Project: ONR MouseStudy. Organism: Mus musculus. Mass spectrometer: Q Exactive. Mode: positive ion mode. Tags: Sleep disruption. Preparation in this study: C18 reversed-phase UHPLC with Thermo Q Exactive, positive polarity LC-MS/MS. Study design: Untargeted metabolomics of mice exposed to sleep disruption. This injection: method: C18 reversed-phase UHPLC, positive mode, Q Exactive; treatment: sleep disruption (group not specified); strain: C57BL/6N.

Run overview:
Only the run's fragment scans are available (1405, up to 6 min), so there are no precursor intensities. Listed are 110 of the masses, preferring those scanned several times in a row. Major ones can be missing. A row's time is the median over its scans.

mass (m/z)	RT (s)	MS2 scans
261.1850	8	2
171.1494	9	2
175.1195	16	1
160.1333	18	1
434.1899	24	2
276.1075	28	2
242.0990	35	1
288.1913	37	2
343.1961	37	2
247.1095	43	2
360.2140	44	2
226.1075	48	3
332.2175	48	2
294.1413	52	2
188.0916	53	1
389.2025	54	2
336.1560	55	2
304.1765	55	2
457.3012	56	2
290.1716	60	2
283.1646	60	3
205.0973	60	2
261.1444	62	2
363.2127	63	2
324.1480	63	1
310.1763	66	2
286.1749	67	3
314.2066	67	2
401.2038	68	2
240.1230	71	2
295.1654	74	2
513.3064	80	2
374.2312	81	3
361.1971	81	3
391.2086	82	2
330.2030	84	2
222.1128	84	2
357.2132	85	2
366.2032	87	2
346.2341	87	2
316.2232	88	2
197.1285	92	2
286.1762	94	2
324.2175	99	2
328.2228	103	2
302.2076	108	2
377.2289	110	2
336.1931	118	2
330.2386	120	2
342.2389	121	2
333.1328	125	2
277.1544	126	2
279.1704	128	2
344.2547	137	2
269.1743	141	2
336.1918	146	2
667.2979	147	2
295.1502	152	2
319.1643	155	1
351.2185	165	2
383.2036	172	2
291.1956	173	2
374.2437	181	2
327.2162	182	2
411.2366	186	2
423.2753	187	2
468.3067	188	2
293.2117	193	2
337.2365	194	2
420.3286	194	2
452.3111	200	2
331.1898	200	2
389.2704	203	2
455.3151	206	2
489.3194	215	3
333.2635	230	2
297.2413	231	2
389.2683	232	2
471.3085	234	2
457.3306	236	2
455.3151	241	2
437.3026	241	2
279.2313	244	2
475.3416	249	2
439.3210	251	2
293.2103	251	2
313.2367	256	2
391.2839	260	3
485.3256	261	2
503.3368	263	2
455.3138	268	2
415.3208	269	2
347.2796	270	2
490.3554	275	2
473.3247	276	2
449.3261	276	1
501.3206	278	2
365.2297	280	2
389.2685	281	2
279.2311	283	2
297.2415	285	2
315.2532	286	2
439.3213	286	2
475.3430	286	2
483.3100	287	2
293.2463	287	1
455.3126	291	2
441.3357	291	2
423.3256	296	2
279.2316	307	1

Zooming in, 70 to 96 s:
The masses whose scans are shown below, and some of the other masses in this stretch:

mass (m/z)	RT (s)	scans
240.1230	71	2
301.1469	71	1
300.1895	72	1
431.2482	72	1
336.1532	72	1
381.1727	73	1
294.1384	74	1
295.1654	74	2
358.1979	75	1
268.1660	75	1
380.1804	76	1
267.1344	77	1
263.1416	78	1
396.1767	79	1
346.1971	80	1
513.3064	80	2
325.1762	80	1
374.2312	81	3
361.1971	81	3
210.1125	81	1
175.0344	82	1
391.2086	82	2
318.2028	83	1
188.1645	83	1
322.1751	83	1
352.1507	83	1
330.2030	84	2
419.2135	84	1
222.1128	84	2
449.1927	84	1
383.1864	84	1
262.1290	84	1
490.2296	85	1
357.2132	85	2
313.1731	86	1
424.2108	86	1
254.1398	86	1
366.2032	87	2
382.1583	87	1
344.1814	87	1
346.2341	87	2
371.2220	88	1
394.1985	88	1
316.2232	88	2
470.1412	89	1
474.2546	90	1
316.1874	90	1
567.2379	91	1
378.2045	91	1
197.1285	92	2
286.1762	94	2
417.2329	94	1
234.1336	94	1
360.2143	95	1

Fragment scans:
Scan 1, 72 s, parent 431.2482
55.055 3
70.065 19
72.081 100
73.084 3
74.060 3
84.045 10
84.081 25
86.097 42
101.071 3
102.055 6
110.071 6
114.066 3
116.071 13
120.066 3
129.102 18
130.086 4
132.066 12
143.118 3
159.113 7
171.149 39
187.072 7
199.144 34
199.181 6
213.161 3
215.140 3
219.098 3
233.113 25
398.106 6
Small ions: 132.066 C5H10NO3+, 116.071 C5H10NO2+, 102.055 C4H8NO2+, 86.097 C5H12N+, 84.081 C5H10N+, 84.045 C4H6NO+, 72.081 C4H10N+, 70.065 C4H8N+. Commonly read as 86.097 (leucine or isoleucine immonium), 84.081 (lysine or pipecolate immonium), 70.065 (proline immonium), though other structures fit.

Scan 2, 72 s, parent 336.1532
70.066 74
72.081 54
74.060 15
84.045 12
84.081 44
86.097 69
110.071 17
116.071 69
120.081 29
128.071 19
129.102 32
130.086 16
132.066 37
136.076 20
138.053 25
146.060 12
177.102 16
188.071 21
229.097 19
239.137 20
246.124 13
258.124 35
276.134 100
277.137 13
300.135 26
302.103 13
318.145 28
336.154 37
Likely formula C16H21N3O5 ([M+H]+, ion C16H22N3O5+).
Assigned peaks:
  70.066 C4H8N+
  72.081 C4H10N+
  74.060 C3H8NO+
  84.045 C4H6NO+
  84.081 C5H10N+
  86.097 C5H12N+
  110.071 C5H8N3+
  116.071 C5H10NO2+
  120.081 C8H10N+
  128.071 C6H10NO2+
  129.102 C6H13N2O+
  130.086 C6H12NO2+
  132.066 C5H10NO3+
  136.076 C8H10NO+
  146.060 C9H8NO+
  177.102 C10H13N2O+
  188.071 C11H10NO2+
  229.097 C13H13N2O2+
  246.124 C13H16N3O2+ loss of C3H6O3
  258.124 C14H16N3O2+ loss of C2H6O3
  276.134 C14H18N3O3+ loss of C2H4O2
  300.135 C16H18N3O3+ loss of 2 H2O
  318.145 C16H20N3O4+ loss of H2O
  336.154 precursor

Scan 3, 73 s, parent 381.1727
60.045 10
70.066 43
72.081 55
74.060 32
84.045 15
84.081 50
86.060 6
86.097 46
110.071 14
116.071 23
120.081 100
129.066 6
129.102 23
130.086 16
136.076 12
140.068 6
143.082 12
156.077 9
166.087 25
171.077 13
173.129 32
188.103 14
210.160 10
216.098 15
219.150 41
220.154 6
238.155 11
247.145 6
Small ions: 156.077 C6H10N3O2+, 129.066 C5H9N2O2+, 120.081 C8H10N+, 116.071 C5H10NO2+, 86.097 C5H12N+, 86.060 C4H8NO+, 84.081 C5H10N+, 84.045 C4H6NO+, 74.060 C3H8NO+, 72.081 C4H10N+, 70.066 C4H8N+, 60.045 C2H6NO+. Commonly read as 120.081 (phenylalanine immonium), 86.097 (leucine or isoleucine immonium), 84.081 (lysine or pipecolate immonium), though other structures fit.

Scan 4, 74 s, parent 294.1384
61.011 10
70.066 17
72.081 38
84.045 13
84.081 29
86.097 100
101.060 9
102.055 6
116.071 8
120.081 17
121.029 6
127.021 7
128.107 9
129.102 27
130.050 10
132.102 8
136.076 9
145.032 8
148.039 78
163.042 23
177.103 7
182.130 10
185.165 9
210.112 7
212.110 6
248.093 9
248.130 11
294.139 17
Small ions: 136.076 C8H10NO+, 132.102 C6H14NO2+, 130.050 C5H8NO3+, 128.107 C7H14NO+, 120.081 C8H10N+, 116.071 C5H10NO2+, 102.055 C4H8NO2+, 86.097 C5H12N+, 84.081 C5H10N+, 84.045 C4H6NO+, 72.081 C4H10N+, 70.066 C4H8N+. Commonly read as 120.081 (phenylalanine immonium), 86.097 (leucine or isoleucine immonium), 84.081 (lysine or pipecolate immonium), though other structures fit. Tentative formulas, best first: C12H24NO5S+, score 0.09.

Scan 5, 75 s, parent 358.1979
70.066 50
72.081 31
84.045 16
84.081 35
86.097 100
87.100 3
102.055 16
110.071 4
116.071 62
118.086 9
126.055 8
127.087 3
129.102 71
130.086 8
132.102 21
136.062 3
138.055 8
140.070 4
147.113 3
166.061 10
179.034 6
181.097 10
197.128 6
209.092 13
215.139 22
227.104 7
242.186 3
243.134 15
Likely formula C16H27N3O6 ([M+H]+, ion C16H28N3O6+). This scan alone may not settle the call.
Assigned peaks:
  70.066 C4H8N+
  72.081 C4H10N+
  84.045 C4H6NO+
  84.081 C5H10N+
  86.097 C5H12N+
  102.055 C4H8NO2+
  116.071 C5H10NO2+
  118.086 C5H12NO2+
  126.055 C6H8NO2+
  129.102 C6H13N2O+
  130.086 C6H12NO2+
  132.102 C6H14NO2+
  138.055 C7H8NO2+
  166.061 C7H8N3O2+
  179.034 C9H7O4+
  181.097 C9H13N2O2+
  197.128 C10H17N2O2+
  209.092 C10H13N2O3+
  215.139 C10H19N2O3+
  227.104 C10H15N2O4+
  243.134 C11H19N2O4+

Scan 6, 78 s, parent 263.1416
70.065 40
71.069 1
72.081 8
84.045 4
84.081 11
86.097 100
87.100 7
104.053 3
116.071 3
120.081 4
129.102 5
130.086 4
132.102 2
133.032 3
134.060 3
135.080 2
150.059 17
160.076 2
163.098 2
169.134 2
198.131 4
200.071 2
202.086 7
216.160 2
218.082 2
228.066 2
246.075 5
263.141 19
[M+H]+ of C11H22N2O3S; probably Leu-met, CSCCC(NC(=O)C(N)CC(C)C)C(=O)O or a near isomer. Class: Carboxylic acids and derivatives.
Chance of each structure for C11H22N2O3S [M+H]+:
  Leu-met, CSCCC(NC(=O)C(N)CC(C)C)C(=O)O: 18%
  H-Ile-Met-OH, CCC(C)C(N)C(=O)NC(CCSC)C(=O)O: 10%
  none of these: 72%
Assigned peaks:
  70.065 C4H8N+
  72.081 C4H10N+
  84.045 C4H6NO+
  84.081 C5H10N+
  86.097 C5H12N+
  129.102 C6H13N2O+
  130.086 C6H12NO2+
  150.059 C5H12NO2S+
  263.141 precursor

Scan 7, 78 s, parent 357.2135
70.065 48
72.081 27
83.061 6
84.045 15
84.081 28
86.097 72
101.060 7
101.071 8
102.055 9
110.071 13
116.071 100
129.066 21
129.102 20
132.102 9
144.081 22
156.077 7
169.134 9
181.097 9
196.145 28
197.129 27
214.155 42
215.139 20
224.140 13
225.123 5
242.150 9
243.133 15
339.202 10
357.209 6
Likely formula C16H28N4O5 ([M+H]+, ion C16H29N4O5+). Class: Carboxylic acids and derivatives.
Chance of each structure for C16H28N4O5 [M+H]+:
  Gln-Ile-Pro, CCC(C)C(NC(=O)C(N)CCC(N)=O)C(=O)N1CCCC1C(=O)O: 14%
  Gln-Leu-Pro, CC(C)CC(NC(=O)C(N)CCC(N)=O)C(=O)N1CCCC1C(=O)O: 8%
  none of these: 78%
Assigned peaks:
  70.065 C4H8N+
  72.081 C4H10N+
  83.061 C4H7N2+
  84.045 C4H6NO+
  84.081 C5H10N+
  86.097 C5H12N+
  101.060 C5H9O2+
  101.071 C4H9N2O+
  102.055 C4H8NO2+
  110.071 C5H8N3+
  116.071 C5H10NO2+
  129.066 C5H9N2O2+
  129.102 C6H13N2O+
  132.102 C6H14NO2+
  144.081 C10H10N+
  156.077 C6H10N3O2+
  169.134 C9H17N2O+
  181.097 C9H13N2O2+
  196.145 C10H18N3O+
  197.129 C10H17N2O2+
  214.155 C10H20N3O2+
  215.139 C10H19N2O3+
  224.140 C11H18N3O2+
  225.123 C11H17N2O3+
  242.150 C11H20N3O3+
  243.133 C11H19N2O4+
  339.202 C16H27N4O4+ loss of H2O

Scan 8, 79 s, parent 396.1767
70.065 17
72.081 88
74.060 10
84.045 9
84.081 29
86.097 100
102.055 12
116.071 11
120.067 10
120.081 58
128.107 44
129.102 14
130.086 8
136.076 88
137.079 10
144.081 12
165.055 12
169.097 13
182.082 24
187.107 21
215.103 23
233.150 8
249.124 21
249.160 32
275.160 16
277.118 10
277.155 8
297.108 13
Likely formula C18H25N3O7 ([M+H]+, ion C18H26N3O7+).
Chance of each structure for C18H25N3O7 [M+H]+:
  Val-Asp-Tyr, CC(C)C(N)C(=O)NC(CC(=O)O)C(=O)NC(Cc1ccc(O)cc1)C(=O)O: 49%
  none of these: 51%
Assigned peaks:
  70.065 C4H8N+
  72.081 C4H10N+
  74.060 C3H8NO+
  84.045 C4H6NO+
  84.081 C5H10N+
  86.097 C5H12N+
  102.055 C4H8NO2+
  116.071 C5H10NO2+
  120.081 C8H10N+
  128.107 C7H14NO+
  129.102 C6H13N2O+
  130.086 C6H12NO2+
  136.076 C8H10NO+
  144.081 C10H10N+
  165.055 C9H9O3+
  169.097 C8H13N2O2+
  182.082 C9H12NO3+
  187.107 C8H15N2O3+
  215.103 C9H15N2O4+
  233.150 C10H21N2O4+
  249.124 C13H17N2O3+
  249.160 C14H21N2O2+
  275.160 C12H23N2O5+
  277.118 C14H17N2O4+
  277.155 C15H21N2O3+
  297.108 C13H17N2O6+ loss of C5H9NO

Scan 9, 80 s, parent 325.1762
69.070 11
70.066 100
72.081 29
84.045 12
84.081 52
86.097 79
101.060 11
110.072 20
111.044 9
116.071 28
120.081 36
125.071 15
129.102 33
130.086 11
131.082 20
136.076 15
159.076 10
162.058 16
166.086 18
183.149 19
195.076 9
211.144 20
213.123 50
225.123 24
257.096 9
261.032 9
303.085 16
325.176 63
Best ion formula, uncertain: C16H25N2O5+.
Assigned peaks:
  69.070 C5H9+
  70.066 C4H8N+
  72.081 C4H10N+
  84.045 C4H6NO+
  84.081 C5H10N+
  86.097 C5H12N+
  101.060 C5H9O2+
  111.044 C6H7O2+
  116.071 C5H10NO2+
  120.081 C8H10N+
  125.071 C6H9N2O+
  129.102 C6H13N2O+
  130.086 C6H12NO2+
  131.082 C5H11N2O2+
  136.076 C8H10NO+
  159.076 C6H11N2O3+
  166.086 C9H12NO2+
  183.149 C10H19N2O+
  195.076 C9H11N2O3+
  211.144 C11H19N2O2+
  213.123 C10H17N2O3+
  225.123 C11H17N2O3+
  325.176 precursor

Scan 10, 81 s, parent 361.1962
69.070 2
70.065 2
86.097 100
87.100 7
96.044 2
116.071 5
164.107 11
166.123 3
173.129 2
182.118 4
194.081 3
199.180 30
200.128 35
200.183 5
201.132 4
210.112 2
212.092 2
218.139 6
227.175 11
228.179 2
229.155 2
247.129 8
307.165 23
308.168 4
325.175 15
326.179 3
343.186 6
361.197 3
Likely formula C16H28N2O7 ([M+H]+, ion C16H29N2O7+). Class: Carboxylic acids and derivatives.
Assigned peaks:
  86.097 C5H12N+
  116.071 C5H10NO2+
  164.107 C10H14NO+
  199.180 C11H23N2O+
  200.128 C10H18NO3+
  218.139 C10H20NO4+
  227.175 C12H23N2O2+
  247.129 C10H19N2O5+
  307.165 C16H23N2O4+ loss of 3 H2O
  325.175 C16H25N2O5+ loss of 2 H2O
  343.186 C16H27N2O6+ loss of H2O
  361.197 precursor

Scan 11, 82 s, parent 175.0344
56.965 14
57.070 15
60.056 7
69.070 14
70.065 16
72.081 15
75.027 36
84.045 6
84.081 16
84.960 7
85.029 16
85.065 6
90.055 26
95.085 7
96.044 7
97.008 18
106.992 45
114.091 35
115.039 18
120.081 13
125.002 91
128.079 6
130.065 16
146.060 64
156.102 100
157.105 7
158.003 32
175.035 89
Not annotated.

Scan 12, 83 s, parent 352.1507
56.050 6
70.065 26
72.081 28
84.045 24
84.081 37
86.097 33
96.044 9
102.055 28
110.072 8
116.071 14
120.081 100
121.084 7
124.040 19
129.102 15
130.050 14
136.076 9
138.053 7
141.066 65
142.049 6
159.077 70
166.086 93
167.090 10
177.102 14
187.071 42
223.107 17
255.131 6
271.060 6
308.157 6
Tentatively Gly-Glu-Phe, NCC(=O)NC(CCC(=O)O)C(=O)NC(Cc1ccccc1)C(=O)O or a related isomer (C16H21N3O6, [M+H]+). Class: Carboxylic acids and derivatives.
Assigned peaks:
  56.050 C3H6N+
  70.065 C4H8N+
  72.081 C4H10N+
  84.045 C4H6NO+
  84.081 C5H10N+
  86.097 C5H12N+
  96.044 C5H6NO+
  102.055 C4H8NO2+
  110.072 C5H8N3+
  116.071 C5H10NO2+
  120.081 C8H10N+
  124.040 C6H6NO2+
  129.102 C6H13N2O+
  130.050 C5H8NO3+
  136.076 C8H10NO+
  141.066 C6H9N2O2+
  142.049 C6H8NO3+
  159.077 C6H11N2O3+
  166.086 C9H12NO2+
  177.102 C10H13N2O+
  187.071 C7H11N2O4+
  223.107 C11H15N2O3+

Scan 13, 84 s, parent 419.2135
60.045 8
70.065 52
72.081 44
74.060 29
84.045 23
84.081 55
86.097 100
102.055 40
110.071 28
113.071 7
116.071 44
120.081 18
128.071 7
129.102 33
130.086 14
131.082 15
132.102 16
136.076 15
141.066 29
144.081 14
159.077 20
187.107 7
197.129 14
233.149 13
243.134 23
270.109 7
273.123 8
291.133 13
Likely formula C17H30N4O8 ([M+H]+, ion C17H31N4O8+). This scan alone may not settle the call.
Assigned peaks:
  60.045 C2H6NO+
  70.065 C4H8N+
  72.081 C4H10N+
  74.060 C3H8NO+
  84.045 C4H6NO+
  84.081 C5H10N+
  86.097 C5H12N+
  102.055 C4H8NO2+
  110.071 C5H8N3+
  113.071 C5H9N2O+
  116.071 C5H10NO2+
  120.081 C8H10N+
  128.071 C6H10NO2+
  129.102 C6H13N2O+
  130.086 C6H12NO2+
  131.082 C5H11N2O2+
  132.102 C6H14NO2+
  136.076 C8H10NO+
  141.066 C6H9N2O2+
  144.081 C10H10N+
  159.077 C6H11N2O3+
  187.107 C8H15N2O3+
  197.129 C10H17N2O2+
  233.149 C10H21N2O4+
  243.134 C11H19N2O4+
  270.109 C11H16N3O5+
  273.123 C15H17N2O3+
  291.133 C15H19N2O4+

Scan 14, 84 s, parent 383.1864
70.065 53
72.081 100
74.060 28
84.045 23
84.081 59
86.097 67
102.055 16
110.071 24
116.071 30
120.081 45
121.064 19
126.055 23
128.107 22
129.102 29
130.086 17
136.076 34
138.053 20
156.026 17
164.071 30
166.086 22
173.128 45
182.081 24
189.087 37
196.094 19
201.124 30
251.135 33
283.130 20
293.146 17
Small ions: 120.081 C8H10N+, 116.071 C5H10NO2+, 102.055 C4H8NO2+, 86.097 C5H12N+, 84.081 C5H10N+, 84.045 C4H6NO+, 74.060 C3H8NO+, 72.081 C4H10N+, 70.065 C4H8N+. Commonly read as 120.081 (phenylalanine immonium), 86.097 (leucine or isoleucine immonium), 84.081 (lysine or pipecolate immonium), though other structures fit.

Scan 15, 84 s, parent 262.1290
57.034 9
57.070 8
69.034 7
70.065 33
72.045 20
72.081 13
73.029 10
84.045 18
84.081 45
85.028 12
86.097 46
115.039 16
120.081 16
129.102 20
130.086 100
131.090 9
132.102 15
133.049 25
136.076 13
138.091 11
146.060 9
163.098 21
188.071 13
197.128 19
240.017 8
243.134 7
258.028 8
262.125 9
Likely formula C11H19NO6 ([M+H]+, ion C11H20NO6+).
Assigned peaks:
  57.034 C3H5O+
  57.070 C4H9+
  69.034 C4H5O+
  70.065 C4H8N+
  72.045 C3H6NO+
  72.081 C4H10N+
  73.029 C3H5O2+
  84.045 C4H6NO+
  84.081 C5H10N+
  85.028 C4H5O2+
  86.097 C5H12N+
  115.039 C5H7O3+
  120.081 C8H10N+
  130.086 C6H12NO2+
  132.102 C6H14NO2+
  133.049 C5H9O4+
  136.076 C8H10NO+
  138.091 C8H12NO+
  146.060 C9H8NO+

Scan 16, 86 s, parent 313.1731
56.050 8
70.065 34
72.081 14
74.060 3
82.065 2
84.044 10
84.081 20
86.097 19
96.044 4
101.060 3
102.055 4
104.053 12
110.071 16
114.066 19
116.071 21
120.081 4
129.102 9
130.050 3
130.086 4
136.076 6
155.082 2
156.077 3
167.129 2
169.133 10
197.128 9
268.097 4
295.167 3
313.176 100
Best ion formula, uncertain: C13H26N2NaO5+. This ion alone may not settle the call.
Assigned peaks:
  56.050 C3H6N+
  70.065 C4H8N+
  72.081 C4H10N+
  74.060 C3H8NO+
  82.065 C5H8N+
  84.044 C4H6NO+
  84.081 C5H10N+
  86.097 C5H12N+
  96.044 C5H6NO+
  101.060 C5H9O2+
  102.055 C4H8NO2+
  116.071 C5H10NO2+
  120.081 C8H10N+
  129.102 C6H13N2O+
  130.050 C5H8NO3+
  130.086 C6H12NO2+
  136.076 C8H10NO+
  155.082 C7H11N2O2+
  169.133 C9H17N2O+
  197.128 C10H17N2O2+
  313.176 precursor

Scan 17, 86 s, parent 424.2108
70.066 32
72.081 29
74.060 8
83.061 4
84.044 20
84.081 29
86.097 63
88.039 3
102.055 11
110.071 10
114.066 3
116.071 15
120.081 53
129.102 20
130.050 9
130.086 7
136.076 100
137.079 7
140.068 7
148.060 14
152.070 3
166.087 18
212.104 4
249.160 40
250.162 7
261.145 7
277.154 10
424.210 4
Tentatively Tyr-Leu-Glu, CC(C)CC(NC(=O)C(N)Cc1ccc(O)cc1)C(=O)NC(CCC(=O)O)C(=O)O or a related isomer (C20H29N3O7, [M+H]+). Class: Polypeptides.
Chance of each structure for C20H29N3O7 [M+H]+:
  Tyr-Leu-Glu, CC(C)CC(NC(=O)C(N)Cc1ccc(O)cc1)C(=O)NC(CCC(=O)O)C(=O)O: 10%
  Leu-Tyr-Glu, CC(C)CC(N)C(=O)NC(Cc1ccc(O)cc1)C(=O)NC(CCC(=O)O)C(=O)O: 4%
  Tyr-Ile-Glu, CCC(C)C(NC(=O)C(N)Cc1ccc(O)cc1)C(=O)NC(CCC(=O)O)C(=O)O: 4%
  none of these: 82%
Assigned peaks:
  70.066 C4H8N+
  72.081 C4H10N+
  74.060 C3H8NO+
  84.044 C4H6NO+
  84.081 C5H10N+
  86.097 C5H12N+
  102.055 C4H8NO2+
  110.071 C5H8N3+
  116.071 C5H10NO2+
  120.081 C8H10N+
  129.102 C6H13N2O+
  130.050 C5H8NO3+
  130.086 C6H12NO2+
  136.076 C8H10NO+
  148.060 C5H10NO4+
  166.087 C9H12NO2+
  249.160 C14H21N2O2+
  261.145 C11H21N2O5+
  277.154 C15H21N2O3+
  424.210 precursor

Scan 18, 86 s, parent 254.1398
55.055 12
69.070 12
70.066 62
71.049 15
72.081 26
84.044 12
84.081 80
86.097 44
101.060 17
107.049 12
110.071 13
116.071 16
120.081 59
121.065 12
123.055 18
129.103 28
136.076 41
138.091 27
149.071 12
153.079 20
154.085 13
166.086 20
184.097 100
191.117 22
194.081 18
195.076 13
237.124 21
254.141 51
Small ions: 129.103 C6H13N2O+, 120.081 C8H10N+, 116.071 C5H10NO2+, 110.071 C5H8N3+, 101.060 C5H9O2+, 86.097 C5H12N+, 84.081 C5H10N+, 84.044 C4H6NO+, 72.081 C4H10N+, 71.049 C4H7O+, 70.066 C4H8N+, 69.070 C5H9+, 55.055 C4H7+. Commonly read as 120.081 (phenylalanine immonium), 86.097 (leucine or isoleucine immonium), 84.081 (lysine or pipecolate immonium), though other structures fit. Tentative formulas, best first: C13H20NO4+, score 0.22.

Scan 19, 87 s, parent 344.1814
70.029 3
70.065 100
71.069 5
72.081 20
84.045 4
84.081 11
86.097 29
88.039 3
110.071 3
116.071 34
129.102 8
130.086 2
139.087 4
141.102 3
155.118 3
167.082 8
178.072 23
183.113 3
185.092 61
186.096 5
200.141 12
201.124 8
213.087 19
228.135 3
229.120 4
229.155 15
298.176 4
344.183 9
Tentatively Asp-Pro-Ile, CCC(C)C(NC(=O)C1CCCN1C(=O)C(N)CC(=O)O)C(=O)O or a related isomer (C15H25N3O6, [M+H]+).
Chance of each structure for C15H25N3O6 [M+H]+:
  Asp-Pro-Ile, CCC(C)C(NC(=O)C1CCCN1C(=O)C(N)CC(=O)O)C(=O)O: 23%
  Asp-Pro-Leu, CC(C)CC(NC(=O)C1CCCN1C(=O)C(N)CC(=O)O)C(=O)O: 16%
  none of these: 61%
Assigned peaks:
  70.065 C4H8N+
  72.081 C4H10N+
  84.081 C5H10N+
  86.097 C5H12N+
  116.071 C5H10NO2+
  129.102 C6H13N2O+
  167.082 C8H11N2O2+
  185.092 C8H13N2O3+
  201.124 C9H17N2O3+
  213.087 C9H13N2O4+
  229.155 C11H21N2O3+
  344.183 precursor

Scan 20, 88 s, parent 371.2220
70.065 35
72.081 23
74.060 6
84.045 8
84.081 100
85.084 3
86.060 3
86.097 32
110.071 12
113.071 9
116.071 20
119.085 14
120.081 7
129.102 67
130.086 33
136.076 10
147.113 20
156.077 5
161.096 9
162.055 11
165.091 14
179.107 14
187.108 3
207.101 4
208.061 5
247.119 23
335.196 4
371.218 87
Small ions: 147.113 C6H15N2O2+, 136.076 C8H10NO+, 120.081 C8H10N+, 119.085 C9H11+, 116.071 C5H10NO2+, 113.071 C5H9N2O+, 86.097 C5H12N+, 84.081 C5H10N+, 84.045 C4H6NO+, 74.060 C3H8NO+, 72.081 C4H10N+, 70.065 C4H8N+. Commonly read as 86.097 (leucine or isoleucine immonium), 84.081 (lysine or pipecolate immonium), 70.065 (proline immonium), though other structures fit.

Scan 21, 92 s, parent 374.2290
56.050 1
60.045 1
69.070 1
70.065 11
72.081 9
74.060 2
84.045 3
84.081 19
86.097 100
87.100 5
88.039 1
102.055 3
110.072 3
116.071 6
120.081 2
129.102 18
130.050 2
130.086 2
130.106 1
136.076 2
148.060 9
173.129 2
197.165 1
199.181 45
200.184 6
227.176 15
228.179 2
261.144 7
Tentatively Ile-Ile-Glu, CCC(C)C(N)C(=O)NC(C(=O)NC(CCC(=O)O)C(=O)O)C(C)CC or a related isomer (C17H31N3O6, [M+H]+).
Chance of each structure for C17H31N3O6 [M+H]+:
  Ile-Ile-Glu, CCC(C)C(N)C(=O)NC(C(=O)NC(CCC(=O)O)C(=O)O)C(C)CC: 16%
  Leu-Leu-Glu, CC(C)CC(N)C(=O)NC(CC(C)C)C(=O)NC(CCC(=O)O)C(=O)O: 10%
  Ile-Leu-Glu, CCC(C)C(N)C(=O)NC(CC(C)C)C(=O)NC(CCC(=O)O)C(=O)O: 7%
  Leu-Ile-Glu, CCC(C)C(NC(=O)C(N)CC(C)C)C(=O)NC(CCC(=O)O)C(=O)O: 5%
  none of these: 62%
Assigned peaks:
  70.065 C4H8N+
  72.081 C4H10N+
  84.081 C5H10N+
  86.097 C5H12N+
  116.071 C5H10NO2+
  129.102 C6H13N2O+
  148.060 C5H10NO4+
  199.181 C11H23N2O+
  227.176 C12H23N2O2+
  261.144 C11H21N2O5+

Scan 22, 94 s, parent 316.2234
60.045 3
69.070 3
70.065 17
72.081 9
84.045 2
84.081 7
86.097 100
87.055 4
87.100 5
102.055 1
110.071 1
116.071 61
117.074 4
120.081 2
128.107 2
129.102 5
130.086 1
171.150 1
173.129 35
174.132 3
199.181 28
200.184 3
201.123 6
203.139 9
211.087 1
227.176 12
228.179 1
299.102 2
Likely formula C15H29N3O4 ([M+H]+, ion C15H30N3O4+).
Assigned peaks:
  70.065 C4H8N+
  72.081 C4H10N+
  84.081 C5H10N+
  86.097 C5H12N+
  116.071 C5H10NO2+
  129.102 C6H13N2O+
  173.129 C8H17N2O2+
  199.181 C11H23N2O+
  201.123 C9H17N2O3+
  203.139 C9H19N2O3+
  227.176 C12H23N2O2+ loss of C3H7NO2

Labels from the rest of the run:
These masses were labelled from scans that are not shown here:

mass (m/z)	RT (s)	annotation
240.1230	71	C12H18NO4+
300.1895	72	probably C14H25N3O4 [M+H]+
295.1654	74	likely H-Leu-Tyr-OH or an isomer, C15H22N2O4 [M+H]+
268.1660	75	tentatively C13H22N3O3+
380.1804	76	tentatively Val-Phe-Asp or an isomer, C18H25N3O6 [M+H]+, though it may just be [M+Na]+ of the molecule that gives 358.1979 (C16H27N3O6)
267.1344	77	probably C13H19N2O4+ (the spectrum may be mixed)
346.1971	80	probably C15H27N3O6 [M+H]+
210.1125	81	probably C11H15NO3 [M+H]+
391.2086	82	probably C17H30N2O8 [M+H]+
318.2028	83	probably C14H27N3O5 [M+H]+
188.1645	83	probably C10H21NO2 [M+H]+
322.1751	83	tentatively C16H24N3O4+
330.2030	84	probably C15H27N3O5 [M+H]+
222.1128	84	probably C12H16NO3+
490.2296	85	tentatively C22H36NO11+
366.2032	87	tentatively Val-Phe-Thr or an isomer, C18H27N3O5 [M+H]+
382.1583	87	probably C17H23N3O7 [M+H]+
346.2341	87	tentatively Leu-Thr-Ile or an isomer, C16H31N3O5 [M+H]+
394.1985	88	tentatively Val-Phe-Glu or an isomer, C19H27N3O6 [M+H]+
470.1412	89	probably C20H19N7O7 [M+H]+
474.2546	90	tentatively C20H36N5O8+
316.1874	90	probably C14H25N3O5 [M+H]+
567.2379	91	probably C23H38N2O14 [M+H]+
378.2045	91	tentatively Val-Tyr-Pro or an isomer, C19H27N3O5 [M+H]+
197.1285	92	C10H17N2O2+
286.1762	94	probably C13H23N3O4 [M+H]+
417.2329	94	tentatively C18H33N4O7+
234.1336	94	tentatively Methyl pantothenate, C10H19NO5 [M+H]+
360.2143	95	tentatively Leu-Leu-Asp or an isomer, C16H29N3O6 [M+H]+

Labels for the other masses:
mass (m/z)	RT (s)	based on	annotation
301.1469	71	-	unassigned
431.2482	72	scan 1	unassigned
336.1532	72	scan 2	probably C16H21N3O5 [M+H]+
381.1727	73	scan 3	unassigned
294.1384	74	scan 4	unassigned
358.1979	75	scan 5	probably C16H27N3O6 [M+H]+
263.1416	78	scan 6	likely Leu-met or an isomer, C11H22N2O3S [M+H]+
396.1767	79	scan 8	probably C18H25N3O7 [M+H]+
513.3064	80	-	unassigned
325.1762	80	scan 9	tentatively C16H25N2O5+
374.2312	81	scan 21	tentatively Ile-Ile-Glu or an isomer, C17H31N3O6 [M+H]+
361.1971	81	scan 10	probably C16H28N2O7 [M+H]+
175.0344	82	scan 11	unassigned
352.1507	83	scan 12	tentatively Gly-Glu-Phe or an isomer, C16H21N3O6 [M+H]+
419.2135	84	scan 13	probably C17H30N4O8 [M+H]+
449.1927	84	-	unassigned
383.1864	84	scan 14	unassigned
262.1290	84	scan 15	probably C11H19NO6 [M+H]+
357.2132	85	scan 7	probably C16H28N4O5 [M+H]+
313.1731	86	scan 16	tentatively C13H26N2NaO5+
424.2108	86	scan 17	tentatively Tyr-Leu-Glu or an isomer, C20H29N3O7 [M+H]+
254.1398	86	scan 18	unassigned
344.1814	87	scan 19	tentatively Asp-Pro-Ile or an isomer, C15H25N3O6 [M+H]+
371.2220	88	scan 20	unassigned
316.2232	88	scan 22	probably C15H29N3O4 [M+H]+